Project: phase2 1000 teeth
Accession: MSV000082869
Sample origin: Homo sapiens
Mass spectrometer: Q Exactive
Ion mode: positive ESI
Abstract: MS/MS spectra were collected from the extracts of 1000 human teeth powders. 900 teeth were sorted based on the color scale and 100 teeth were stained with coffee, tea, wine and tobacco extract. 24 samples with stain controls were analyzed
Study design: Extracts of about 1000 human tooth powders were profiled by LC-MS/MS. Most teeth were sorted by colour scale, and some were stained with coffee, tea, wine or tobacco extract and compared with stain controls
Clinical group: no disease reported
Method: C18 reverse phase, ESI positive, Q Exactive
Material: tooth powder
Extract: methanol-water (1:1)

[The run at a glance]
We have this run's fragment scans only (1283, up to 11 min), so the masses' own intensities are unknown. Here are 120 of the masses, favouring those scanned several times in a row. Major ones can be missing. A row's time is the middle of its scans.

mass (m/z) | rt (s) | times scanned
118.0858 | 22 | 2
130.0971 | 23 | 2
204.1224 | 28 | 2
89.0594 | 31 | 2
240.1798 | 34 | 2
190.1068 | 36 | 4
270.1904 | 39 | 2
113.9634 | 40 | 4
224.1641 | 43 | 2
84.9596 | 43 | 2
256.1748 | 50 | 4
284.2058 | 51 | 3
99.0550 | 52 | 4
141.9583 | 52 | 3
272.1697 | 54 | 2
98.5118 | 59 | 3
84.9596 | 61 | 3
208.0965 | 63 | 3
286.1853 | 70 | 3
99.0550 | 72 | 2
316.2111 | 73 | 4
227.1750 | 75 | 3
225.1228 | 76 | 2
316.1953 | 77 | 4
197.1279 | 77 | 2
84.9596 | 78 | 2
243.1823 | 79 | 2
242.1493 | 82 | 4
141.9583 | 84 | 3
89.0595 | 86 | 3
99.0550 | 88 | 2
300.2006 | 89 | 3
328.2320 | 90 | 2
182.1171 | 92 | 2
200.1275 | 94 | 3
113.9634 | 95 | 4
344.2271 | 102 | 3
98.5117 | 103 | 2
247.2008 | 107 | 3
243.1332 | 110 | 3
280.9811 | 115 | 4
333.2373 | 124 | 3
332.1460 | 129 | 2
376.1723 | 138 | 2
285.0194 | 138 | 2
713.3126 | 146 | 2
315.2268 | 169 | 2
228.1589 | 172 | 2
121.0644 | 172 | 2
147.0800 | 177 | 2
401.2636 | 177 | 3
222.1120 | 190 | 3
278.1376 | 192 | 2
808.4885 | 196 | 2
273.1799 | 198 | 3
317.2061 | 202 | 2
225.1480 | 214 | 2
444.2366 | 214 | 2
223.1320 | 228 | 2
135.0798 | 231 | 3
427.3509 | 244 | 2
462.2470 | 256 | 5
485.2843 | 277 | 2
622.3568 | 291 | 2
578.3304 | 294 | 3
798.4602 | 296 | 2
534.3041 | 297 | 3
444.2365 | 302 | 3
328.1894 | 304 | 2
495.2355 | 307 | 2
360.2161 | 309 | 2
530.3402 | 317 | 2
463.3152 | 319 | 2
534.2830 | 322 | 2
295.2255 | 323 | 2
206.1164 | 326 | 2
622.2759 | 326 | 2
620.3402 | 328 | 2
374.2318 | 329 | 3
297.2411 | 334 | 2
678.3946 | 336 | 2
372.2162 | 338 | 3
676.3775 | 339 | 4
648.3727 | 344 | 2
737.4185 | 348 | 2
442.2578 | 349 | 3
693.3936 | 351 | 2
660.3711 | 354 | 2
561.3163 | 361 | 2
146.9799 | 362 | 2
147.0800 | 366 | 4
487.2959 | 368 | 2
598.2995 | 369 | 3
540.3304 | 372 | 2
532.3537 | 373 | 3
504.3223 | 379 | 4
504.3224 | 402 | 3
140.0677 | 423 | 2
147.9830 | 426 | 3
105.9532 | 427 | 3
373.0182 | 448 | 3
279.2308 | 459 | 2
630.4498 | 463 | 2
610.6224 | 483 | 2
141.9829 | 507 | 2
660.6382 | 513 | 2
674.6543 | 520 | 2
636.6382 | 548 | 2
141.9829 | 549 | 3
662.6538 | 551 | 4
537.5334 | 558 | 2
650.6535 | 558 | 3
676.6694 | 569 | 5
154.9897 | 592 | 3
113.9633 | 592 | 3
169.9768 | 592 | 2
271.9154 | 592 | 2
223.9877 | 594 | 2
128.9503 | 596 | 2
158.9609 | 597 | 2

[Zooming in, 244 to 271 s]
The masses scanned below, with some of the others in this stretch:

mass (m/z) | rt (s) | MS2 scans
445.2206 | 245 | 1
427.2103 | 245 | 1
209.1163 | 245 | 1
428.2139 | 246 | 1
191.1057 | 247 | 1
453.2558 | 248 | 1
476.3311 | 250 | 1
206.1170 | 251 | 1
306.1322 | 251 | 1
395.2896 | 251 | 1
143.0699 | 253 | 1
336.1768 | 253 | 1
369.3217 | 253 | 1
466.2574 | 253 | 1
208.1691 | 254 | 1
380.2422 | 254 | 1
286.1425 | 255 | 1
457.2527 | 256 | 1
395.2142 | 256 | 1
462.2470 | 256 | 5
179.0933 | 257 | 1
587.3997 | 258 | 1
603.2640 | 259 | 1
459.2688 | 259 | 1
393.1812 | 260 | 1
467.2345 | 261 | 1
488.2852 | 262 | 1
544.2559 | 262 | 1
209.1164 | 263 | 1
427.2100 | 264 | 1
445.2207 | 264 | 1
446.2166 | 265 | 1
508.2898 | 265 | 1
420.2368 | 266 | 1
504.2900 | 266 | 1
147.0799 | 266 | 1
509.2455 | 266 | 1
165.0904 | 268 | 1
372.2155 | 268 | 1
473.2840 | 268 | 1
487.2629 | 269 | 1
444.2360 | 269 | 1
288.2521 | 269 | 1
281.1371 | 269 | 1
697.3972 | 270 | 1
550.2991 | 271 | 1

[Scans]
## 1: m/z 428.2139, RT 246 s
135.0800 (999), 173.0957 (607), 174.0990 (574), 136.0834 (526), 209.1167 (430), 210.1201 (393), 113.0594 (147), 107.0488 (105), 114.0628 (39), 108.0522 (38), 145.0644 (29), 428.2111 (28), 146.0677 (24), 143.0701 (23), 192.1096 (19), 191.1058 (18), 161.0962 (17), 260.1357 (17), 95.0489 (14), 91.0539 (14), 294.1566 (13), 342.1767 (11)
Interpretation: Tentatively C=C(C)C(=O)OCC(O)COc1ccc(C(C)(C)c2ccc(OCC3CO3)cc2)cc1 or a related isomer (C25H30O6, [M+H]+). Estimated probability 0.51. Likely class: Benzene and substituted derivatives. The selected precursor is its M+1 isotope peak.

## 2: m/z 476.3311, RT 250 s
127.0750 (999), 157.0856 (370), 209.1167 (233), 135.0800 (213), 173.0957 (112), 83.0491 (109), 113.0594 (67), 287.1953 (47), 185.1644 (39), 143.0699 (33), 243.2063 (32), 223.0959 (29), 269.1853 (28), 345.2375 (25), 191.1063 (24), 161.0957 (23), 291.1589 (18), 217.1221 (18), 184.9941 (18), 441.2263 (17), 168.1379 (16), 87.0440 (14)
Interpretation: Candidate ion formulas, none certain: C23H46N3O7+, score 0.34. Low-mass fragments fit 157.0856 C8H13O3+, 135.0800 C9H11O+, 127.0750 C7H11O2+, 113.0594 C6H9O2+, 83.0491 C5H7O+.

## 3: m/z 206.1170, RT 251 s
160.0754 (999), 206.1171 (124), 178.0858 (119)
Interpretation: Ion C12H16NO2+, likely [M+H]+ of C12H15NO2; structure open. Estimated probability 0.94.
Chance of each structure for C12H15NO2 [M+H]+:
0.26 ethyl (E)-3-anilinobut-2-enoate, CCOC(=O)C=C(C)Nc1ccccc1
0.74 not listed
Peak formulas, by exact mass:
206.1171 precursor
178.0858 C10H12NO2+ (loss of C2H4)
160.0754 C10H10NO+ (loss of C2H6O)

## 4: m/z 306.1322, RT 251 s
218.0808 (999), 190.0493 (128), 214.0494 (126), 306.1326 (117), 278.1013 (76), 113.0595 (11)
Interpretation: Candidate ion formulas, none certain: C16H20NO5+, score 0.85. Assuming C16H20NO5+: assigned ions: 278.1013 C14H16NO5+, 218.0808 C12H12NO3+, 190.0493 C10H8NO3+.

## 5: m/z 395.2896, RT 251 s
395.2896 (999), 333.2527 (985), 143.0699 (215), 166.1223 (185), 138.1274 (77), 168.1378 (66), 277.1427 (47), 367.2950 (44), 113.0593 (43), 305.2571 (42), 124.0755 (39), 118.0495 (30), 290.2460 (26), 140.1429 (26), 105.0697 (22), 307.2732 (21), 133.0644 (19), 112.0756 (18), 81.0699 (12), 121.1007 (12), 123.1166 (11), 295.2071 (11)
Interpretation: Ion formula probably C22H39N2O4+. Estimated probability 0.63.
Peak formulas, by exact mass:
395.2896 precursor
367.2950 C21H39N2O3+ (loss of CO)
333.2527 C20H33N2O2+ (loss of C2H6O2)
305.2571 C19H33N2O+ (loss of C3H6O3)
168.1378 C10H18NO+
166.1223 C10H16NO+
143.0699 C7H11O3+
138.1274 C9H16N+
113.0593 C6H9O2+

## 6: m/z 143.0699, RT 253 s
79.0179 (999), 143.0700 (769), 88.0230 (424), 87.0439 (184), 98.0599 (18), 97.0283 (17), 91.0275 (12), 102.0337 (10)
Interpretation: The ion is C7H11O3+. May be an in-source fragment. Estimated probability 0.98.
Peak formulas, by exact mass:
143.0700 precursor
87.0439 C4H7O2+ (loss of C3H4O)
79.0179 C5H3O+

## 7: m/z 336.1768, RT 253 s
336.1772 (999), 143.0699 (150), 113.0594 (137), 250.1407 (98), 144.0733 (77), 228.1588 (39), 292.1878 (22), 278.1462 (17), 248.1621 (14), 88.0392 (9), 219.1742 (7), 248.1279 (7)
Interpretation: Ion formula probably C16H27NNaO5+. Estimated probability 0.57.
Peak formulas, by exact mass:
336.1772 precursor
292.1878 C15H27NNaO3+ (loss of CO2)
250.1407 C12H21NNaO3+ (loss of C4H6O2)
248.1621 C13H23NNaO2+ (loss of C3H4O3)
248.1279 C14H18NO3+
228.1588 C12H22NO3+
219.1742 C15H23O+
143.0699 C7H11O3+
113.0594 C6H9O2+
88.0392 C3H6NO2+

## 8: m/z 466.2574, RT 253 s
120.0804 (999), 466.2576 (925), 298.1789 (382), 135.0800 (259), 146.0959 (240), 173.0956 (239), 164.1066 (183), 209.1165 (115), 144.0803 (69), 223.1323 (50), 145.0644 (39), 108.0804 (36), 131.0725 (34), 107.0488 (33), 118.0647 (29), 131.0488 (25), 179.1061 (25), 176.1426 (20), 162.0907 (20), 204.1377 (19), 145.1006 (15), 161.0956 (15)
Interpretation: Ion formula probably C28H36NO5+. Estimated probability 0.51.
Peak formulas, by exact mass:
466.2576 precursor
298.1789 C19H24NO2+
223.1323 C13H19O3+
209.1165 C12H17O3+
173.0956 C12H13O+
164.1066 C10H14NO+
146.0959 C10H12N+
144.0803 C10H10N+
135.0800 C9H11O+
120.0804 C8H10N+

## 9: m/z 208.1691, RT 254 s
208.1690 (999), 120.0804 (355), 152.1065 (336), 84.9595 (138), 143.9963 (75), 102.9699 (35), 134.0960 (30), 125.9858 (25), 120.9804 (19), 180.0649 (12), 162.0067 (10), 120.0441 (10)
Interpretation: Ion C13H22NO+, likely [M+H]+ of C13H21NO; structure open. Estimated probability 0.84.
Peak formulas, by exact mass:
208.1690 precursor
152.1065 C9H14NO+ (loss of C4H8)
134.0960 C9H12N+ (loss of C4H10O)
120.0804 C8H10N+ (loss of C5H12O)

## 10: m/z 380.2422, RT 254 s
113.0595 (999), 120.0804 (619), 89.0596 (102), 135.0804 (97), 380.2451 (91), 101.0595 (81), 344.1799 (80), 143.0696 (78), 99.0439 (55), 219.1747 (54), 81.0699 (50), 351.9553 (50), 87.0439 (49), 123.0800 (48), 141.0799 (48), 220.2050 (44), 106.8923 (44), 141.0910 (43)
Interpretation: Ion formula probably C21H34NO5+. Estimated probability 0.83.
Peak formulas, by exact mass:
380.2451 precursor
220.2050 C15H26N+
219.1747 C15H23O+
143.0696 C7H11O3+
141.0910 C8H13O2+
135.0804 C9H11O+
123.0800 C8H11O+
120.0804 C8H10N+
113.0595 C6H9O2+
101.0595 C5H9O2+
99.0439 C5H7O2+
87.0439 C4H7O2+
81.0699 C6H9+

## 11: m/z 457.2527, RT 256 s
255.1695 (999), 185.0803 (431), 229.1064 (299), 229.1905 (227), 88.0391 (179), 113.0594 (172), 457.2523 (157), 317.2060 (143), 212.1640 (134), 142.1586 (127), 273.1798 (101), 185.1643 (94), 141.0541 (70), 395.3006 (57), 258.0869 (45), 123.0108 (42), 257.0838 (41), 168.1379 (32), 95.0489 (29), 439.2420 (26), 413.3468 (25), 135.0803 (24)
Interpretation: Ion formula probably C22H37N2O8+. Estimated probability 0.51.
Peak formulas, by exact mass:
457.2523 precursor
317.2060 C15H29N2O5+
273.1798 C13H25N2O4+
255.1695 C13H23N2O3+
229.1905 C12H25N2O2+
229.1064 C11H17O5+
212.1640 C12H22NO2+
185.1643 C10H21N2O+
185.0803 C9H13O4+
142.1586 C9H20N+
141.0541 C7H9O3+
113.0594 C6H9O2+
88.0391 C3H6NO2+

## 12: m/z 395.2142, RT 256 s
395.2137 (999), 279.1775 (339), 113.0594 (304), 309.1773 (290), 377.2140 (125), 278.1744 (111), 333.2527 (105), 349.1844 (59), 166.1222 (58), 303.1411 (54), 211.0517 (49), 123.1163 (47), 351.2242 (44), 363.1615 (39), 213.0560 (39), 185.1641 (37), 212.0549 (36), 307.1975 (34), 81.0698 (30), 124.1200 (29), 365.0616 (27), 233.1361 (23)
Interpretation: Mass differences fit CO2 to 351.2242. Low-mass fragments fit 166.1222 C10H16NO+, 123.1163 C9H15+, 113.0594 C6H9O2+, 81.0698 C6H9+.

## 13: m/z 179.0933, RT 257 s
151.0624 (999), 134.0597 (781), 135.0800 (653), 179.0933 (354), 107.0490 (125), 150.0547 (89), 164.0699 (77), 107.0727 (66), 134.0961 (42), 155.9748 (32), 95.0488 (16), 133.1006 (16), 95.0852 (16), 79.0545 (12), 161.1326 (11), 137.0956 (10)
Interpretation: Mass differences fit C2H4 to 151.0624. Low-mass fragments fit 135.0800 C9H11O+, 107.0490 C7H7O+.

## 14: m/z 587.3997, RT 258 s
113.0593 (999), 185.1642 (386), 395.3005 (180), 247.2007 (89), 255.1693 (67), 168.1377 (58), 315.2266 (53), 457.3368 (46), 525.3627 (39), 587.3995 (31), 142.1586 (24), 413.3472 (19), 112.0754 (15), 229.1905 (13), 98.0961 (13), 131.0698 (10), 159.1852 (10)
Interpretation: Ion C29H55N4O8+, likely [M+H]+ of C29H54N4O8; structure open. Estimated probability 0.89.
Peak formulas, by exact mass:
587.3995 precursor
457.3368 C23H45N4O5+
315.2266 C16H31N2O4+
255.1693 C13H23N2O3+
247.2007 C12H27N2O3+
185.1642 C10H21N2O+
168.1377 C10H18NO+
113.0593 C6H9O2+

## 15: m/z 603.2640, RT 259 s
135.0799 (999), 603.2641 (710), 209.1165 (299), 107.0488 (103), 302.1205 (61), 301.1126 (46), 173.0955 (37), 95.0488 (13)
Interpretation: Candidate ion formulas, none certain: C28H43O14+, score 0.55. Top candidate: [M+H]+ of C28H42O14. Assuming C28H43O14+: fragment formulas: 301.1126 C10H21O10+, 209.1165 C12H17O3+, 135.0799 C9H11O+, 107.0488 C7H7O+.

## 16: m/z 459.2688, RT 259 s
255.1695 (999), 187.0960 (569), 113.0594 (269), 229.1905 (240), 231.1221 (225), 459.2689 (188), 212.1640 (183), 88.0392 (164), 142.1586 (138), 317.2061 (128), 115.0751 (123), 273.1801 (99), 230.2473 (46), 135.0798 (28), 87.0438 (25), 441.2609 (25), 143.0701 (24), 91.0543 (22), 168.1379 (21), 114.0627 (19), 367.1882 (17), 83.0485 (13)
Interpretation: Ion C22H39N2O8+, likely [M+H]+ of C22H38N2O8; structure open. Estimated probability 0.81.
Peak formulas, by exact mass:
459.2689 precursor
317.2061 C15H29N2O5+
273.1801 C13H25N2O4+
255.1695 C13H23N2O3+
231.1221 C11H19O5+
230.2473 C14H32NO+
229.1905 C12H25N2O2+
212.1640 C12H22NO2+
187.0960 C9H15O4+
142.1586 C9H20N+
115.0751 C6H11O2+
113.0594 C6H9O2+
88.0392 C3H6NO2+

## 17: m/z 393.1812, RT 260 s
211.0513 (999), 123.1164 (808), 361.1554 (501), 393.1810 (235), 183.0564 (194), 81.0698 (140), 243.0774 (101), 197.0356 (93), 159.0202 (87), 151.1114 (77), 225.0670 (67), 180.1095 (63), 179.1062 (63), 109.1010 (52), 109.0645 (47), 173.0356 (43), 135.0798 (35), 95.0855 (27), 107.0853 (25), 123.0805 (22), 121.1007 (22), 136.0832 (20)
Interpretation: Candidate ion formulas, none certain: C20H26FN2O5+, score 0.87. Top candidate: [M+H]+ of C20H25FN2O5. Assuming C20H26FN2O5+: fragments: 361.1554 C19H22FN2O4+, 243.0774 C10H12FN2O4+, 225.0670 C10H10FN2O3+, 211.0513 C9H8FN2O3+, 197.0356 C8H6FN2O3+, 183.0564 C8H8FN2O2+, 179.1062 C11H15O2+, 173.0356 C6H6FN2O3+, 159.0202 C5H4FN2O3+, 151.1114 C10H15O+, 123.1164 C9H15+, 109.1010 C8H13+, 109.0645 C7H9O+, 81.0698 C6H9+. Mass differences fit CH4O to 361.1554.

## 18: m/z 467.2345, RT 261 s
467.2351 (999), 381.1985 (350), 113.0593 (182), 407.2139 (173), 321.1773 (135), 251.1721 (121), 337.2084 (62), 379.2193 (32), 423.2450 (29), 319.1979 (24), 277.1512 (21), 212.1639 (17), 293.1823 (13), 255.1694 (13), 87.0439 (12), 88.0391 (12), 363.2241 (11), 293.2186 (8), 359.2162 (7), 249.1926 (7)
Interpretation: Ion C21H36N2NaO8+, likely [M+Na]+ of C21H36N2O8; structure open. Estimated probability 0.84. Likely class: Carboxylic acids and derivatives.
Peak formulas, by exact mass:
467.2351 precursor
423.2450 C20H36N2NaO6+ (loss of CO2)
407.2139 C19H32N2NaO6+ (loss of C2H4O2)
381.1985 C17H30N2NaO6+ (loss of C4H6O2)
379.2193 C18H32N2NaO5+ (loss of C3H4O3)
337.2084 C16H30N2NaO4+
321.1773 C15H26N2NaO4+
319.1979 C16H28N2NaO3+
277.1512 C13H22N2NaO3+
251.1721 C12H24N2NaO2+
212.1639 C12H22NO2+
113.0593 C6H9O2+

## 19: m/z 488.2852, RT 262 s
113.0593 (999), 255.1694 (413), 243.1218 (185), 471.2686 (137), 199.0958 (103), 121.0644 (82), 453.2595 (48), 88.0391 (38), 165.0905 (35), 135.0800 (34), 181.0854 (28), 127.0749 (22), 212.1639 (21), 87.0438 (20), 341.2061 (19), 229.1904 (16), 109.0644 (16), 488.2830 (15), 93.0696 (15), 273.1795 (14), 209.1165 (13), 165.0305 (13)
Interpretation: Ion C24H42NO9+, likely [M+NH4]+ of C24H38O9; structure open. Estimated probability 0.94.
Chance of each structure for C24H38O9 [M+NH4]+:
0.35 C=C(C)C(=O)OCCOCCOCCOCCOCCOCCOCCOc1ccccc1
0.65 not listed
Peak formulas, by exact mass:
488.2830 precursor
243.1218 C12H19O5+
199.0958 C10H15O4+
121.0644 C8H9O+
113.0593 C6H9O2+

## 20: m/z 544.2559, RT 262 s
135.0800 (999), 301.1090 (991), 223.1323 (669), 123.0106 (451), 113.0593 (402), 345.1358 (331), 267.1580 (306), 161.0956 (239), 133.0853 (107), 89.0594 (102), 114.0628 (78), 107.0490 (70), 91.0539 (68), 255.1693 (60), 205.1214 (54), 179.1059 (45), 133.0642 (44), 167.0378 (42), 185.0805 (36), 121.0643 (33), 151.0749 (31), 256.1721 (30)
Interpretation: Candidate ion formulas, none certain: C26H42NO9S+, score 0.64. Assuming C26H42NO9S+: peaks explained: 345.1358 C16H25O6S+, 301.1090 C14H21O5S+, 267.1580 C15H23O4+, 223.1323 C13H19O3+, 205.1214 C13H17O2+, 179.1059 C11H15O2+, 167.0378 C5H11O4S+, 161.0956 C11H13O+, 135.0800 C9H11O+, 133.0853 C6H13O3+, 133.0642 C9H9O+, 123.0106 C3H7O3S+, 113.0593 C6H9O2+, 107.0490 C7H7O+, 91.0539 C7H7+, 89.0594 C4H9O2+.

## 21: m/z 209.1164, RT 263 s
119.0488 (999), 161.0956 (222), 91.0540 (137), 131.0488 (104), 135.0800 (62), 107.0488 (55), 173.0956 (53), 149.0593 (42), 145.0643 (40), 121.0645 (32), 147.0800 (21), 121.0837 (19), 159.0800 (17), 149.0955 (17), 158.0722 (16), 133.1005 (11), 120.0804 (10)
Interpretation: The ion is C12H17O3+. Estimated probability 1.00.
Peak formulas, by exact mass:
173.0956 C12H13O+ (loss of 2 H2O)
161.0956 C11H13O+ (loss of CH4O2)
149.0593 C9H9O2+ (loss of C3H8O)
135.0800 C9H11O+ (loss of C3H6O2)
131.0488 C9H7O+
119.0488 C8H7O+ (loss of C4H10O2)
107.0488 C7H7O+
91.0540 C7H7+

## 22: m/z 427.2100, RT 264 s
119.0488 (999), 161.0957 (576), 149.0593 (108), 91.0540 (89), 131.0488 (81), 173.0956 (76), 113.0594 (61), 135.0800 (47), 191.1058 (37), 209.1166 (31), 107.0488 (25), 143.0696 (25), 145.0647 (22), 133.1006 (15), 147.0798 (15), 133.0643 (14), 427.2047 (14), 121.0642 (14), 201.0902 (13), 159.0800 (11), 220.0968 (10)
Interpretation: Ion C25H31O6+, likely [M+H]+ of C25H30O6; structure open. Estimated probability 0.75. Likely class: Benzene and substituted derivatives.
Peak formulas, by exact mass:
173.0956 C12H13O+
161.0957 C11H13O+
149.0593 C9H9O2+
135.0800 C9H11O+
131.0488 C9H7O+
119.0488 C8H7O+
113.0594 C6H9O2+
91.0540 C7H7+

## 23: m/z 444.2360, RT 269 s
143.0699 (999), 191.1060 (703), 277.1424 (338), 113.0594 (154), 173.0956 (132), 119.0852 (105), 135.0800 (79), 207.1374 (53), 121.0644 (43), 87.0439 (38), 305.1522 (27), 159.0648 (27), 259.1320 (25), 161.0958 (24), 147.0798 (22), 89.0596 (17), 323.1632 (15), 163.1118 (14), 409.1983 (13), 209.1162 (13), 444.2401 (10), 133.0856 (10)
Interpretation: Appears at about the same time as scan 22, and together they fit one molecule, C25H30O6, as [M+H]+ there and [M+NH4]+ here. [M+NH4]+ of C25H30O6, probably C=C(C)C(=O)OCC(O)COc1ccc(C(C)(C)c2ccc(OCC3CO3)cc2)cc1. Estimated probability 0.71. Likely class: Benzene and substituted derivatives.
Chance of each structure for C25H30O6 [M+NH4]+:
0.71 C=C(C)C(=O)OCC(O)COc1ccc(C(C)(C)c2ccc(OCC3CO3)cc2)cc1
0.29 not listed
Peak formulas, by exact mass:
444.2401 precursor
277.1424 C16H21O4+ from *C(C)(C)c1ccc(OCC(O)COC(=O)C(=C)C)cc1
207.1374 C13H19O2+
191.1060 C12H15O2+ from *C(C)(C)c1ccc(OCC2CO2)cc1
173.0956 C12H13O+
143.0699 C7H11O3+ from *CC(O)COC(=O)C(=C)C
135.0800 C9H11O+
121.0644 C8H9O+
119.0852 C9H11+
113.0594 C6H9O2+

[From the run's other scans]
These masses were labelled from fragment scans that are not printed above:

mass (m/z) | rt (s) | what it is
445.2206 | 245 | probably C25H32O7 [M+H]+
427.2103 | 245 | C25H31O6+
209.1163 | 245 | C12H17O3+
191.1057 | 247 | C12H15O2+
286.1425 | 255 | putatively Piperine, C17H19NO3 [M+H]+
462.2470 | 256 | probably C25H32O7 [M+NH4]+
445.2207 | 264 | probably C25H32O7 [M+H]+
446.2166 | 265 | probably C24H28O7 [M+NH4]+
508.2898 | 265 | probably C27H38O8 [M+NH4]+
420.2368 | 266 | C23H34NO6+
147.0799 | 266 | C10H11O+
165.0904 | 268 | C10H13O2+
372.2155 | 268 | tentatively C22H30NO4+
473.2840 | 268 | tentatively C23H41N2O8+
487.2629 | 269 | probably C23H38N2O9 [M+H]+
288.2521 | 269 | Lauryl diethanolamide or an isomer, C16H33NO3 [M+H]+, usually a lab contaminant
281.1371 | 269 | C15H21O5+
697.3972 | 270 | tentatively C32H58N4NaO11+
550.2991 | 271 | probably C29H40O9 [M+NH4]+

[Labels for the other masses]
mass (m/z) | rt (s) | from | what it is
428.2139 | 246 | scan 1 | perhaps an isotope peak of C25H31O6+
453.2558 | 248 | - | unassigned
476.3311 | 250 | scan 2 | unassigned
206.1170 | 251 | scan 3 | probably C12H15NO2 [M+H]+
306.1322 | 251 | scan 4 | unassigned
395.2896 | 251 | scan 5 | tentatively C22H39N2O4+
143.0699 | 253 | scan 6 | C7H11O3+
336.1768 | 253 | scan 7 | tentatively C16H27NNaO5+
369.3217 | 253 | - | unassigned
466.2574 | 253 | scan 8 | tentatively C28H36NO5+
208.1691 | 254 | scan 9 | probably C13H21NO [M+H]+
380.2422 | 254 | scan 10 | tentatively C21H34NO5+
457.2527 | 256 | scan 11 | tentatively C22H37N2O8+
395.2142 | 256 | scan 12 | unassigned
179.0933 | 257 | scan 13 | unassigned
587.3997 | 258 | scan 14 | probably C29H54N4O8 [M+H]+
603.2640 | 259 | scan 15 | unassigned
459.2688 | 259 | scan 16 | probably C22H38N2O8 [M+H]+
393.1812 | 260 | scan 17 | unassigned
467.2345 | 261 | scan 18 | probably C21H36N2O8 [M+Na]+
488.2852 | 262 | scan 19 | probably C24H38O9 [M+NH4]+
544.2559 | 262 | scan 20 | unassigned
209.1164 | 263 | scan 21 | C12H17O3+
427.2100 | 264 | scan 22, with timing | probably [M+H]+ of the molecule that gives 444.2360 (C25H30O6)
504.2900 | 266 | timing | probably [M+NH4]+ of the molecule that gives 487.2629 (C23H38N2O9)
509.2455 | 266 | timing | probably [M+Na]+ of the molecule that gives 487.2629 (C23H38N2O9)
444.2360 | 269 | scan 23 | likely C=C(C)C(=O)OCC(O)COc1ccc(C(C)(C)c2ccc(OCC3CO3)cc2)cc1, C25H30O6 [M+NH4]+

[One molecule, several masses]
- At 269 s, 3 masses probably come from one molecule, C23H38N2O9: 487.2629 [M+H]+, 509.2455 [M+Na]+ and 504.2900 [M+NH4]+.
- At 269 s, 2 masses probably come from one molecule, likely C=C(C)C(=O)OCC(O)COc1ccc(C(C)(C)c2ccc(OCC3CO3)cc2)cc1 (C25H30O6): 444.2360 [M+NH4]+ and 427.2100 [M+H]+.